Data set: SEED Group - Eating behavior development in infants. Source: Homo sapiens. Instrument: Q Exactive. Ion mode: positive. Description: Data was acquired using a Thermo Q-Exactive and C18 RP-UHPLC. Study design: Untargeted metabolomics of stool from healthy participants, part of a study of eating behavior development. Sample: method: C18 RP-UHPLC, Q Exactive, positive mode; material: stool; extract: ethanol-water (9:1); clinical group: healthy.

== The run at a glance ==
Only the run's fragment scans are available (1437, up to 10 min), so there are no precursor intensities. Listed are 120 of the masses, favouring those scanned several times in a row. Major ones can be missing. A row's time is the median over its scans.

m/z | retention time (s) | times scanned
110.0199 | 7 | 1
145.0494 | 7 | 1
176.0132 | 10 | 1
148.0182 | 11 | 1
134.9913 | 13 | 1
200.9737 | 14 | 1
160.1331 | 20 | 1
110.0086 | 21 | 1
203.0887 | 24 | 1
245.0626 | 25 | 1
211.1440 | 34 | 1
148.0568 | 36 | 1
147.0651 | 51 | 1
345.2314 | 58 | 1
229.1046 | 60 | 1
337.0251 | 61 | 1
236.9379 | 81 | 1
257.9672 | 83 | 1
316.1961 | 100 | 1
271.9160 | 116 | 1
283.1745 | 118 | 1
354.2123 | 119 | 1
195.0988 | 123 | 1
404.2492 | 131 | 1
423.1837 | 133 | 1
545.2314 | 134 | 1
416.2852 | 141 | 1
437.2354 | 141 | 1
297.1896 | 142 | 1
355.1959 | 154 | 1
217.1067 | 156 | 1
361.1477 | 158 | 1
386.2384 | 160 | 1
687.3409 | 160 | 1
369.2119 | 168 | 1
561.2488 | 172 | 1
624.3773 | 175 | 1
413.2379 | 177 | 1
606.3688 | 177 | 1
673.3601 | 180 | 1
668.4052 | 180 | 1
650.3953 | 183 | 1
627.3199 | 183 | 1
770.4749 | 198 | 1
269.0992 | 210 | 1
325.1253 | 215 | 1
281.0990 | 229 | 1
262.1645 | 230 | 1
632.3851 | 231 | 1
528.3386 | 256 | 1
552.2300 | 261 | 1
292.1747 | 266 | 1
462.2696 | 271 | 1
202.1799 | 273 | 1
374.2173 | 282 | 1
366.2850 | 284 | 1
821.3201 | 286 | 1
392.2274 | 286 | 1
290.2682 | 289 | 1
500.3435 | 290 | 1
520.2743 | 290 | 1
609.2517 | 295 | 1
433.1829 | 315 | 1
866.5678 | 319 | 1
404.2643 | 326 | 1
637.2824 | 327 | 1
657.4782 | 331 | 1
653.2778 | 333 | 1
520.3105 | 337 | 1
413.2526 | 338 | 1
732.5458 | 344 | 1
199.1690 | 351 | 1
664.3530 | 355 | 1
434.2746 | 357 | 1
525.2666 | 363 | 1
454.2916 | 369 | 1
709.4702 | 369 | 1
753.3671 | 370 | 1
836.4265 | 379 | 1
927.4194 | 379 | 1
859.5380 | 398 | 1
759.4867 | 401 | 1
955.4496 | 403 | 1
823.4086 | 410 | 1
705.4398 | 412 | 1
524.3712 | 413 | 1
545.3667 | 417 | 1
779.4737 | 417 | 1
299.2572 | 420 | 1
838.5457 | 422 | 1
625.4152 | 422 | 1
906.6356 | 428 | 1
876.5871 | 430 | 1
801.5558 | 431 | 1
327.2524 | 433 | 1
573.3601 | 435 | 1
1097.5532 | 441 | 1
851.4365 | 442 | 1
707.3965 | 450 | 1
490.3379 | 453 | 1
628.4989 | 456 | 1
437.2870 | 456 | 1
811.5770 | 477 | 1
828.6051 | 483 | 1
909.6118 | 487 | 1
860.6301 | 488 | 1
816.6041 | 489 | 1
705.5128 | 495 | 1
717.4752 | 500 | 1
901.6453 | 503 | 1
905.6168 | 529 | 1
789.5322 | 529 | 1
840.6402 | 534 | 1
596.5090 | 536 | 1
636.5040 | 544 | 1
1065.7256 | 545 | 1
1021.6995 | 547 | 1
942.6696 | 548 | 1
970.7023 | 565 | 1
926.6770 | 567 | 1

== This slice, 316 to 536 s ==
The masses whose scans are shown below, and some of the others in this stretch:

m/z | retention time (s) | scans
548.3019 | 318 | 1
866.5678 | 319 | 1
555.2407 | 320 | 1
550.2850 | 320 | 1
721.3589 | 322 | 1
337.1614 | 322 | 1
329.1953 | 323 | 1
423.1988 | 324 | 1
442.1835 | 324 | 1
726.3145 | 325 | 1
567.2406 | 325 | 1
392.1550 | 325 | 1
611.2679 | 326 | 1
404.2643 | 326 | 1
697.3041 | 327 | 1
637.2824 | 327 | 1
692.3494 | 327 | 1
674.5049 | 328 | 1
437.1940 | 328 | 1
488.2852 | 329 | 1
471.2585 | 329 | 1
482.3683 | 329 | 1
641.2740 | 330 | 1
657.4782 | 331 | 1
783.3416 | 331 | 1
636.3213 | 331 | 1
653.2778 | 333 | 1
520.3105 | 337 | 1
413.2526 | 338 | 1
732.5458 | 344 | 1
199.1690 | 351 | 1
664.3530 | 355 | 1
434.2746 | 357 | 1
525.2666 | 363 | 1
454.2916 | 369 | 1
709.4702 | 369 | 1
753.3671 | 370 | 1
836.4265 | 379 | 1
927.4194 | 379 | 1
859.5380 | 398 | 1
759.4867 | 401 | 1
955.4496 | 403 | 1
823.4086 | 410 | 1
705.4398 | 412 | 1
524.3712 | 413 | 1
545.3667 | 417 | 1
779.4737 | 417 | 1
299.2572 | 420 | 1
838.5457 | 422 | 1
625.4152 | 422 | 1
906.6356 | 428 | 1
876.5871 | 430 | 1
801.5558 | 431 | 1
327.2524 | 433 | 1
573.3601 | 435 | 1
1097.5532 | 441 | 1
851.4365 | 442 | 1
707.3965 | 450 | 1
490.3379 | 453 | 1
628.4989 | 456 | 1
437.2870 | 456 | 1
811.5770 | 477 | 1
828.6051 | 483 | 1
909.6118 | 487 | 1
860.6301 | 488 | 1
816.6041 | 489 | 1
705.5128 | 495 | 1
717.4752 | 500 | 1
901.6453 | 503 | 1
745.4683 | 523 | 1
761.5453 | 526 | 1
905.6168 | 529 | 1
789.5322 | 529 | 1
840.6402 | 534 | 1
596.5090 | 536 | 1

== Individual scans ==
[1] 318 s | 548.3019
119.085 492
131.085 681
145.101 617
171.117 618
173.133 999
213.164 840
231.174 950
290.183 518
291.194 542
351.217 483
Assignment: By mass alone: 173.133 C13H17+, 171.117 C13H15+, 145.101 C11H13+, 131.085 C10H11+, 119.085 C9H11+. No confident formula. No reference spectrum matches.

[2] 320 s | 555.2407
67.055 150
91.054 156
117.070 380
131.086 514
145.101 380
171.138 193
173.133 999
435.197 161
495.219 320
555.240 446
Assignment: Ion C25H40NaO12+, likely [M+Na]+ of C25H40O12; structure open. Another ion of the same compound would help confirm this. Confidence 0.73.
Assigned peaks: 67.055 = C5H7+ | 91.054 = C7H7+ | 117.070 = C9H9+ | 131.086 = C10H11+ | 145.101 = C11H13+ | 171.138 = C10H19O2+ | 173.133 = C13H17+ | 435.197 = C21H32NaO8+ | 495.219 = C23H36NaO10+ (loss of C2H4O2) | 555.240 = C25H40NaO12+ precursor

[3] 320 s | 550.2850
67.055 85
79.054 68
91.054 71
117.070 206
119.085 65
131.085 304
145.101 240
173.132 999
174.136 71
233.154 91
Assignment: Appears at about the same time as scan 2, and the two masses fit one molecule, C25H40O12, as [M+Na]+ there and [M+NH4]+ here. That would make the ion C25H44NO12+.
Assigned peaks: 67.055 = C5H7+ | 79.054 = C6H7+ | 91.054 = C7H7+ | 117.070 = C9H9+ | 119.085 = C9H11+ | 131.085 = C10H11+ | 145.101 = C11H13+ | 173.132 = C13H17+ | 233.154 = C15H21O2+

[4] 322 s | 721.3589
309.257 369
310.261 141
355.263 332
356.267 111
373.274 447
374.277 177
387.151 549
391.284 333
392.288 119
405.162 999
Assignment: No confident formula. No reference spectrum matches.

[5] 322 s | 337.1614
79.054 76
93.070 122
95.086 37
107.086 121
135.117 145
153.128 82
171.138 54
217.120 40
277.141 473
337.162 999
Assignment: Ion C16H26NaO6+, likely [M+Na]+ of C16H26O6; structure open. Confidence 0.73.
Structure candidates for C16H26O6 [M+Na]+, most likely first: CC(=O)OCC(C)C1CC(OC(C)=O)C(C)C1COC(C)=O: 24% | CC(=O)OCC1(C)CCCC(OC(C)=O)C1(C)COC(C)=O: 11% | CC(=O)OC1CC(C)(C(C)C)CC(OC(C)=O)C1OC(C)=O: 8% | CC(=O)OCC(OC(C)=O)C(C)(C)C(C=C(C)C)OC(C)=O: 8% | not listed: 49%
Assigned peaks: 79.054 = C6H7+ | 93.070 = C7H9+ | 95.086 = C7H11+ | 107.086 = C8H11+ | 135.117 = C10H15+ | 153.128 = C10H17O+ | 171.138 = C10H19O2+ | 217.120 = C12H18NaO2+ | 277.141 = C14H22NaO4+ (loss of C2H4O2) | 337.162 = C16H26NaO6+ precursor

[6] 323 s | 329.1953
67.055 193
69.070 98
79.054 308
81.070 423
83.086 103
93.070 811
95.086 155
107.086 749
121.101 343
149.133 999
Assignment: Ion C17H29O6+, likely [M+H]+ of C17H28O6; structure open. Confidence 0.86.
Assigned peaks: 67.055 = C5H7+ | 69.070 = C5H9+ | 79.054 = C6H7+ | 81.070 = C6H9+ | 83.086 = C6H11+ | 93.070 = C7H9+ | 95.086 = C7H11+ | 107.086 = C8H11+ | 121.101 = C9H13+ | 149.133 = C11H17+

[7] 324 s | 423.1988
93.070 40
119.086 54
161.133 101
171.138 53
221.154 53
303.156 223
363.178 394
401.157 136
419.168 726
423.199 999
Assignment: Ion C20H32NaO8+, likely [M+Na]+ of C20H32O8; structure open.

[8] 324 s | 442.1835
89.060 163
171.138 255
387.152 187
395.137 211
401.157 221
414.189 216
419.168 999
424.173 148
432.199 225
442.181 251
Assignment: Precursor loses H2O to 424.173, CO to 414.189. By mass alone: 171.138 C10H19O2+, 89.060 C4H9O2+. Commonly read as 89.060 (polyethylene glycol unit), though other structures fit. No confident formula. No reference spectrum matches.

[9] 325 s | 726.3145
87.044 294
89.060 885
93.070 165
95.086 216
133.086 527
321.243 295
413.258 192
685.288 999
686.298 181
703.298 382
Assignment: By mass alone: 95.086 C7H11+, 93.070 C7H9+, 89.060 C4H9O2+, 87.044 C4H7O2+. Commonly read as 89.060 (polyethylene glycol unit), though other structures fit. No confident formula. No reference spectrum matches.

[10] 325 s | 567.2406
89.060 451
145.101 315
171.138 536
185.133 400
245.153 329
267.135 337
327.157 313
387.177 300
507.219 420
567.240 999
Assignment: Ion formula probably C26H40NaO12+. Confidence 0.59.
Assigned peaks: 89.060 = C4H9O2+ | 145.101 = C11H13+ | 171.138 = C10H19O2+ | 185.133 = C14H17+ | 245.153 = C16H21O2+ | 267.135 = C16H20NaO2+ | 327.157 = C18H24NaO4+ | 387.177 = C20H28NaO6+ | 507.219 = C24H36NaO10+ (loss of C2H4O2) | 567.240 = C26H40NaO12+ precursor

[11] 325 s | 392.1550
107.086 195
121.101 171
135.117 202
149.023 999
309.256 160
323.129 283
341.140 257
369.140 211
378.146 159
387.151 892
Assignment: By mass alone: 135.117 C10H15+, 121.101 C9H13+, 107.086 C8H11+. No confident formula. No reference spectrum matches.

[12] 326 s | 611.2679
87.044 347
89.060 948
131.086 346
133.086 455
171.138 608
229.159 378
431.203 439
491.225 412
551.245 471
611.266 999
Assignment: Ion formula probably C28H44NaO13+. Confidence 0.59.
Assigned peaks: 87.044 = C4H7O2+ | 89.060 = C4H9O2+ | 131.086 = C10H11+ | 171.138 = C10H19O2+ | 229.159 = C16H21O+ | 431.203 = C22H32NaO7+ | 491.225 = C24H36NaO9+ | 551.245 = C26H40NaO11+ (loss of C2H4O2) | 611.266 = C28H44NaO13+ precursor

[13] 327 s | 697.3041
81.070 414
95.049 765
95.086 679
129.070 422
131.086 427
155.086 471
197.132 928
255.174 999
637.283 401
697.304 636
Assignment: Precursor loses C2H4O2 to 637.283. By mass alone: 155.086 C12H11+, 131.086 C10H11+, 129.070 C10H9+, 95.086 C7H11+, 95.049 C6H7O+, 81.070 C6H9+. Ranked ion formulas (unconfirmed): C27H54O18P+ 0.29; C32H50NaO15+ 0.14. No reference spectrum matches.

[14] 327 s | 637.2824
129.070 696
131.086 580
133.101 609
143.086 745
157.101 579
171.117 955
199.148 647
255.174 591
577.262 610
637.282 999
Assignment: Ion formula probably C30H46NaO13+. Confidence 0.56.
Assigned peaks: 129.070 = C10H9+ | 131.086 = C10H11+ | 143.086 = C11H11+ | 157.101 = C12H13+ | 171.117 = C13H15+ | 199.148 = C15H19+ | 255.174 = C18H23O+ | 577.262 = C28H42NaO11+ (loss of C2H4O2) | 637.282 = C30H46NaO13+ precursor

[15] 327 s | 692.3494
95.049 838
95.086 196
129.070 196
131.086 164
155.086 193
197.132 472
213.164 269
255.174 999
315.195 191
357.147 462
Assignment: Ranked ion formulas (unconfirmed): C32H54NO15+ 0.56. Top candidate: [M+NH4]+ of C32H50O15. If C32H54NO15+: fragment formulas: 357.147 C24H21O3+, 315.195 C20H27O3+, 255.174 C18H23O+, 213.164 C16H21+, 197.132 C15H17+, 155.086 C12H11+, 131.086 C10H11+, 129.070 C10H9+, 95.086 C7H11+, 95.049 C6H7O+. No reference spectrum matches.

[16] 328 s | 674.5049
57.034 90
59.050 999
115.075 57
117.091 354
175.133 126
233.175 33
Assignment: [M+NH4]+ of C33H68O12: PPG (11), CC(O)COC(C)COC(C)COC(C)COC(C)COC(C)COC(C)COC(C)COC(C)COC(C)COC(C)CO. Confidence 0.94. Class: Organooxygen compounds.
Structure candidates for C33H68O12 [M+NH4]+, most likely first: PPG (11), CC(O)COC(C)COC(C)COC(C)COC(C)COC(C)COC(C)COC(C)COC(C)COC(C)COC(C)CO: 94% | not listed: 6%
Assigned peaks: 57.034 = C3H5O+ | 59.050 = C3H7O+ | 115.075 = C6H11O2+ | 117.091 = C6H13O2+ | 175.133 = C9H19O3+

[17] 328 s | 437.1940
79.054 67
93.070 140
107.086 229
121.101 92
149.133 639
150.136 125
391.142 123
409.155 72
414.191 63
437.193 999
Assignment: By mass alone: 149.133 C11H17+, 121.101 C9H13+, 107.086 C8H11+, 93.070 C7H9+, 79.054 C6H7+. No confident formula. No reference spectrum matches.

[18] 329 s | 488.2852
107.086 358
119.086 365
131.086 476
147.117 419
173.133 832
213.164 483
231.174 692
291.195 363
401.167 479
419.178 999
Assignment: Ion C24H42NO9+, likely [M+NH4]+ of C24H38O9; structure open. Confidence 0.97.
Assigned peaks: 107.086 = C8H11+ | 119.086 = C9H11+ | 131.086 = C10H11+ | 147.117 = C11H15+ | 173.133 = C13H17+ | 213.164 = C16H21+ | 231.174 = C16H23O+ | 291.195 = C18H27O3+

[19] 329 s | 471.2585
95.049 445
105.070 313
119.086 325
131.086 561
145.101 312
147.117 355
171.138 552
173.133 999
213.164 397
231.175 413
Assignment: Appears at about the same time as scan 18, and the two masses fit one molecule, C24H38O9, as [M+NH4]+ there and [M+H]+ here. That would make the ion C24H39O9+.
Assigned peaks: 95.049 = C6H7O+ | 105.070 = C8H9+ | 119.086 = C9H11+ | 131.086 = C10H11+ | 145.101 = C11H13+ | 147.117 = C11H15+ | 171.138 = C10H19O2+ | 173.133 = C13H17+ | 213.164 = C16H21+ | 231.175 = C16H23O+

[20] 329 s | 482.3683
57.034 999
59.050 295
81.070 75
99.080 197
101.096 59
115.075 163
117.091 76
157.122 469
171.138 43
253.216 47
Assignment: Ion C24H52NO8+, likely [M+NH4]+ of C24H48O8; structure open. Confidence 0.88.
Structure candidates for C24H48O8 [M+NH4]+, most likely first: C=CCOCC(C)OCC(C)OCC(C)OCC(C)OCC(C)OCC(C)OCC(C)O (in silico): 10% | 1,5,9,13,17,21,25,29-octaoxacyclodotriacontane, C1COCCCOCCCOCCCOCCCOCCCOCCCOCCCOC1: 8% | not listed: 82%
Assigned peaks: 57.034 = C3H5O+ | 59.050 = C3H7O+ | 81.070 = C6H9+ | 99.080 = C6H11O+ | 101.096 = C6H13O+ | 115.075 = C6H11O2+ | 117.091 = C6H13O2+ | 157.122 = C9H17O2+ | 171.138 = C10H19O2+ | 253.216 = C16H29O2+

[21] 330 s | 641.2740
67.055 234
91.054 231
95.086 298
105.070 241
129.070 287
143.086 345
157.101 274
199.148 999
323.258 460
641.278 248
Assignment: Ranked ion formulas (unconfirmed): C38H41O9+ 0.66; C26H45N2O16+ 0.12. Top candidate: [M+H]+ of C38H40O9. If C38H41O9+: fragment formulas: 199.148 C15H19+, 157.101 C12H13+, 143.086 C11H11+, 129.070 C10H9+, 105.070 C8H9+, 95.086 C7H11+, 91.054 C7H7+, 67.055 C5H7+. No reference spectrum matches.

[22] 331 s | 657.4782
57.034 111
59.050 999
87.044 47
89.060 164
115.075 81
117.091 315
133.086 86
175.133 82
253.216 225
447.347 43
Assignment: Elutes with scan 16, and together they fit one molecule, C33H68O12, as [M+NH4]+ there and [M+H]+ here. [M+H]+ of C33H68O12; best candidate, uncertain: PPG (11), CC(O)COC(C)COC(C)COC(C)COC(C)COC(C)COC(C)COC(C)COC(C)COC(C)COC(C)CO. Confidence 0.64.
Structure candidates for C33H68O12 [M+H]+, most likely first: PPG (11), CC(O)COC(C)COC(C)COC(C)COC(C)COC(C)COC(C)COC(C)COC(C)COC(C)COC(C)CO: 64% | not listed: 36%
Assigned peaks: 57.034 = C3H5O+ | 59.050 = C3H7O+ | 87.044 = C4H7O2+ | 89.060 = C4H9O2+ | 115.075 = C6H11O2+ | 117.091 = C6H13O2+ | 175.133 = C9H19O3+ | 253.216 = C16H29O2+

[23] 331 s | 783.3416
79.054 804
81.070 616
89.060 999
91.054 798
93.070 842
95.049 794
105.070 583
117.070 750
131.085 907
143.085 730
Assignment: By mass alone: 143.085 C11H11+, 131.085 C10H11+, 117.070 C9H9+, 105.070 C8H9+, 95.049 C6H7O+, 93.070 C7H9+, 91.054 C7H7+, 89.060 C4H9O2+, 81.070 C6H9+, 79.054 C6H7+. Commonly read as 91.054 (benzyl or tropylium), 89.060 (polyethylene glycol unit), though other structures fit. No confident formula. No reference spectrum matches.

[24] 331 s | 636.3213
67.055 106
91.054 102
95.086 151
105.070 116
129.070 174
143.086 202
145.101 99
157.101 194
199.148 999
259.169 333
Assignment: Ranked ion formulas (unconfirmed): C29H50NO14+ 0.64. Top candidate: [M+NH4]+ of C29H46O14. If C29H50NO14+: fragment formulas: 259.169 C17H23O2+, 199.148 C15H19+, 157.101 C12H13+, 145.101 C11H13+, 143.086 C11H11+, 129.070 C10H9+, 105.070 C8H9+, 95.086 C7H11+, 91.054 C7H7+, 67.055 C5H7+. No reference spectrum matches.

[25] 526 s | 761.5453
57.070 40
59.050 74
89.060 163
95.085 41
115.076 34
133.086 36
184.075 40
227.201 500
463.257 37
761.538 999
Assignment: By mass alone: 115.076 C6H11O2+, 95.085 C7H11+, 89.060 C4H9O2+, 59.050 C3H7O+, 57.070 C4H9+. Commonly read as 89.060 (polyethylene glycol unit), though other structures fit. No confident formula. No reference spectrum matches.

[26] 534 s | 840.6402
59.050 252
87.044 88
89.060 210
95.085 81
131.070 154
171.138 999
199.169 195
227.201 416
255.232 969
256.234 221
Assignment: Ion formula probably C44H90NO13+. Another ion of the same compound would help confirm this. Confidence 0.70.
Assigned peaks: 59.050 = C3H7O+ | 87.044 = C4H7O2+ | 95.085 = C7H11+ | 131.070 = C6H11O3+ | 171.138 = C10H19O2+ | 199.169 = C12H23O2+ | 227.201 = C14H27O2+ | 255.232 = C16H31O2+

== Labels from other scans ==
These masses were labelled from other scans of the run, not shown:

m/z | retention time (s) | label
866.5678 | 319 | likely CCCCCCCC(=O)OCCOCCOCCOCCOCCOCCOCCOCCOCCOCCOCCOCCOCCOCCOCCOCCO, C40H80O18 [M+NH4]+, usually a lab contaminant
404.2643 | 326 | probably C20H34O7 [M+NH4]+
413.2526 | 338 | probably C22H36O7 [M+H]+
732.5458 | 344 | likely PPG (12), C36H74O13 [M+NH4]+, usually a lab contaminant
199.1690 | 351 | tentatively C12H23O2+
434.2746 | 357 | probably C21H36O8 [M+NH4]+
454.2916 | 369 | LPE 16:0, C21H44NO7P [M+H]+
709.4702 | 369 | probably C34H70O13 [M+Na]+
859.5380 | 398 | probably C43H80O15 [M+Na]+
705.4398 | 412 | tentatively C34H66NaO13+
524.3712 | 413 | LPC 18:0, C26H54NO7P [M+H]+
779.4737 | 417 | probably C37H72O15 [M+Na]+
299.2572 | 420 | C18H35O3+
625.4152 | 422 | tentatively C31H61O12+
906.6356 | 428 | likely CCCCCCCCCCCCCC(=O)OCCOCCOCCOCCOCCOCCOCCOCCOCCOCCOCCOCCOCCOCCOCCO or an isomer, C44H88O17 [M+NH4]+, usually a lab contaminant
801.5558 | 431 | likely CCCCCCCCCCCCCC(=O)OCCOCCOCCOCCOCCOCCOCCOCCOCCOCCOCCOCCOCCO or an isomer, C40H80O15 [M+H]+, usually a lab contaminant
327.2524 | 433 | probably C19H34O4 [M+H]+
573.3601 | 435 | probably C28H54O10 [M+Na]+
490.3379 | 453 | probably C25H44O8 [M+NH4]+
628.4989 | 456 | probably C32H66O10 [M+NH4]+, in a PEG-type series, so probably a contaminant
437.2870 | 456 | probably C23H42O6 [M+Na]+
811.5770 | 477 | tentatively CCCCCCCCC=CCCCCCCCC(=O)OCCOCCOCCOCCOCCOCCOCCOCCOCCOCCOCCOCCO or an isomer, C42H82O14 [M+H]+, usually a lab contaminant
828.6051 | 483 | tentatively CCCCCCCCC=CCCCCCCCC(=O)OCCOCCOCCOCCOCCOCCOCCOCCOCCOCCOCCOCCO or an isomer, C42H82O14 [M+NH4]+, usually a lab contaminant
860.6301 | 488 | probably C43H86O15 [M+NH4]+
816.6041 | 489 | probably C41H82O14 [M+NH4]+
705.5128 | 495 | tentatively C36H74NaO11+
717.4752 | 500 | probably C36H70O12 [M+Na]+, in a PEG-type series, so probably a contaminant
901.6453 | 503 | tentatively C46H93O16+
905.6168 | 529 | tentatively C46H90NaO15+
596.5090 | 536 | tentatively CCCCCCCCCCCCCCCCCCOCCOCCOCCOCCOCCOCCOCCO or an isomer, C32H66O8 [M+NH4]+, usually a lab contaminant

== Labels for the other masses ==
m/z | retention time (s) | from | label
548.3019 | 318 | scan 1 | no label
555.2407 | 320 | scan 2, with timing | probably [M+Na]+ of the molecule that gives 550.2850 (C25H40O12)
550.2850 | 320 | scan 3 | probably C25H40O12 [M+NH4]+
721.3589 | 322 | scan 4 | no label
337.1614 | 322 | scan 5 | probably C16H26O6 [M+Na]+
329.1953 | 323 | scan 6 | probably C17H28O6 [M+H]+
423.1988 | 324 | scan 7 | probably C20H32O8 [M+Na]+
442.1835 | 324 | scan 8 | no label
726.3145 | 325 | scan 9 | no label
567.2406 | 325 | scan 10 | tentatively C26H40NaO12+
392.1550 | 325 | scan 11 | no label
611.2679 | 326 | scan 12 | tentatively C28H44NaO13+
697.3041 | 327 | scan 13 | no label
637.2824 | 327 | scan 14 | tentatively C30H46NaO13+
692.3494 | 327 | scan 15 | no label
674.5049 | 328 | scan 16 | PPG (11), C33H68O12 [M+NH4]+, usually a lab contaminant
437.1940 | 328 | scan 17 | no label
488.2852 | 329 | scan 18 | probably C24H38O9 [M+NH4]+
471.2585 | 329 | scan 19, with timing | probably [M+H]+ of the molecule that gives 488.2852 (C24H38O9)
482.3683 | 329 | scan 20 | probably C24H48O8 [M+NH4]+
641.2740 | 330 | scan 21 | no label
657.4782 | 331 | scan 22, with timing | probably [M+H]+ of the molecule that gives 674.5049 (PPG (11)), usually a lab contaminant
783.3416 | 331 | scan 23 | no label
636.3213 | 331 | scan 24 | no label
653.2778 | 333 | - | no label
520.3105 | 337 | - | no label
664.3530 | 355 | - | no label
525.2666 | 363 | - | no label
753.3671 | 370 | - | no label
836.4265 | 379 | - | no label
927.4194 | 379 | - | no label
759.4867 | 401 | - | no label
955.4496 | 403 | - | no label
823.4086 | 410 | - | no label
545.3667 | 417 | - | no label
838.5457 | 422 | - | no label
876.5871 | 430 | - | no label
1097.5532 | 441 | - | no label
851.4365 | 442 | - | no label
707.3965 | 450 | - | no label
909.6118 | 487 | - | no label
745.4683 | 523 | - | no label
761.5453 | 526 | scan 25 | no label
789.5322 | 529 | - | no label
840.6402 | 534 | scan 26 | tentatively C44H90NO13+

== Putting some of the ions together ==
- At 320 s, 2 masses probably come from one molecule, C25H40O12: 550.2850 [M+NH4]+ and 555.2407 [M+Na]+.
- At 328 s, 2 masses probably come from one molecule, PPG (11) (C33H68O12), usually a lab contaminant: 674.5049 [M+NH4]+ and 657.4782 [M+H]+.
- At 329 s, 2 masses probably come from one molecule, C24H38O9: 488.2852 [M+NH4]+ and 471.2585 [M+H]+.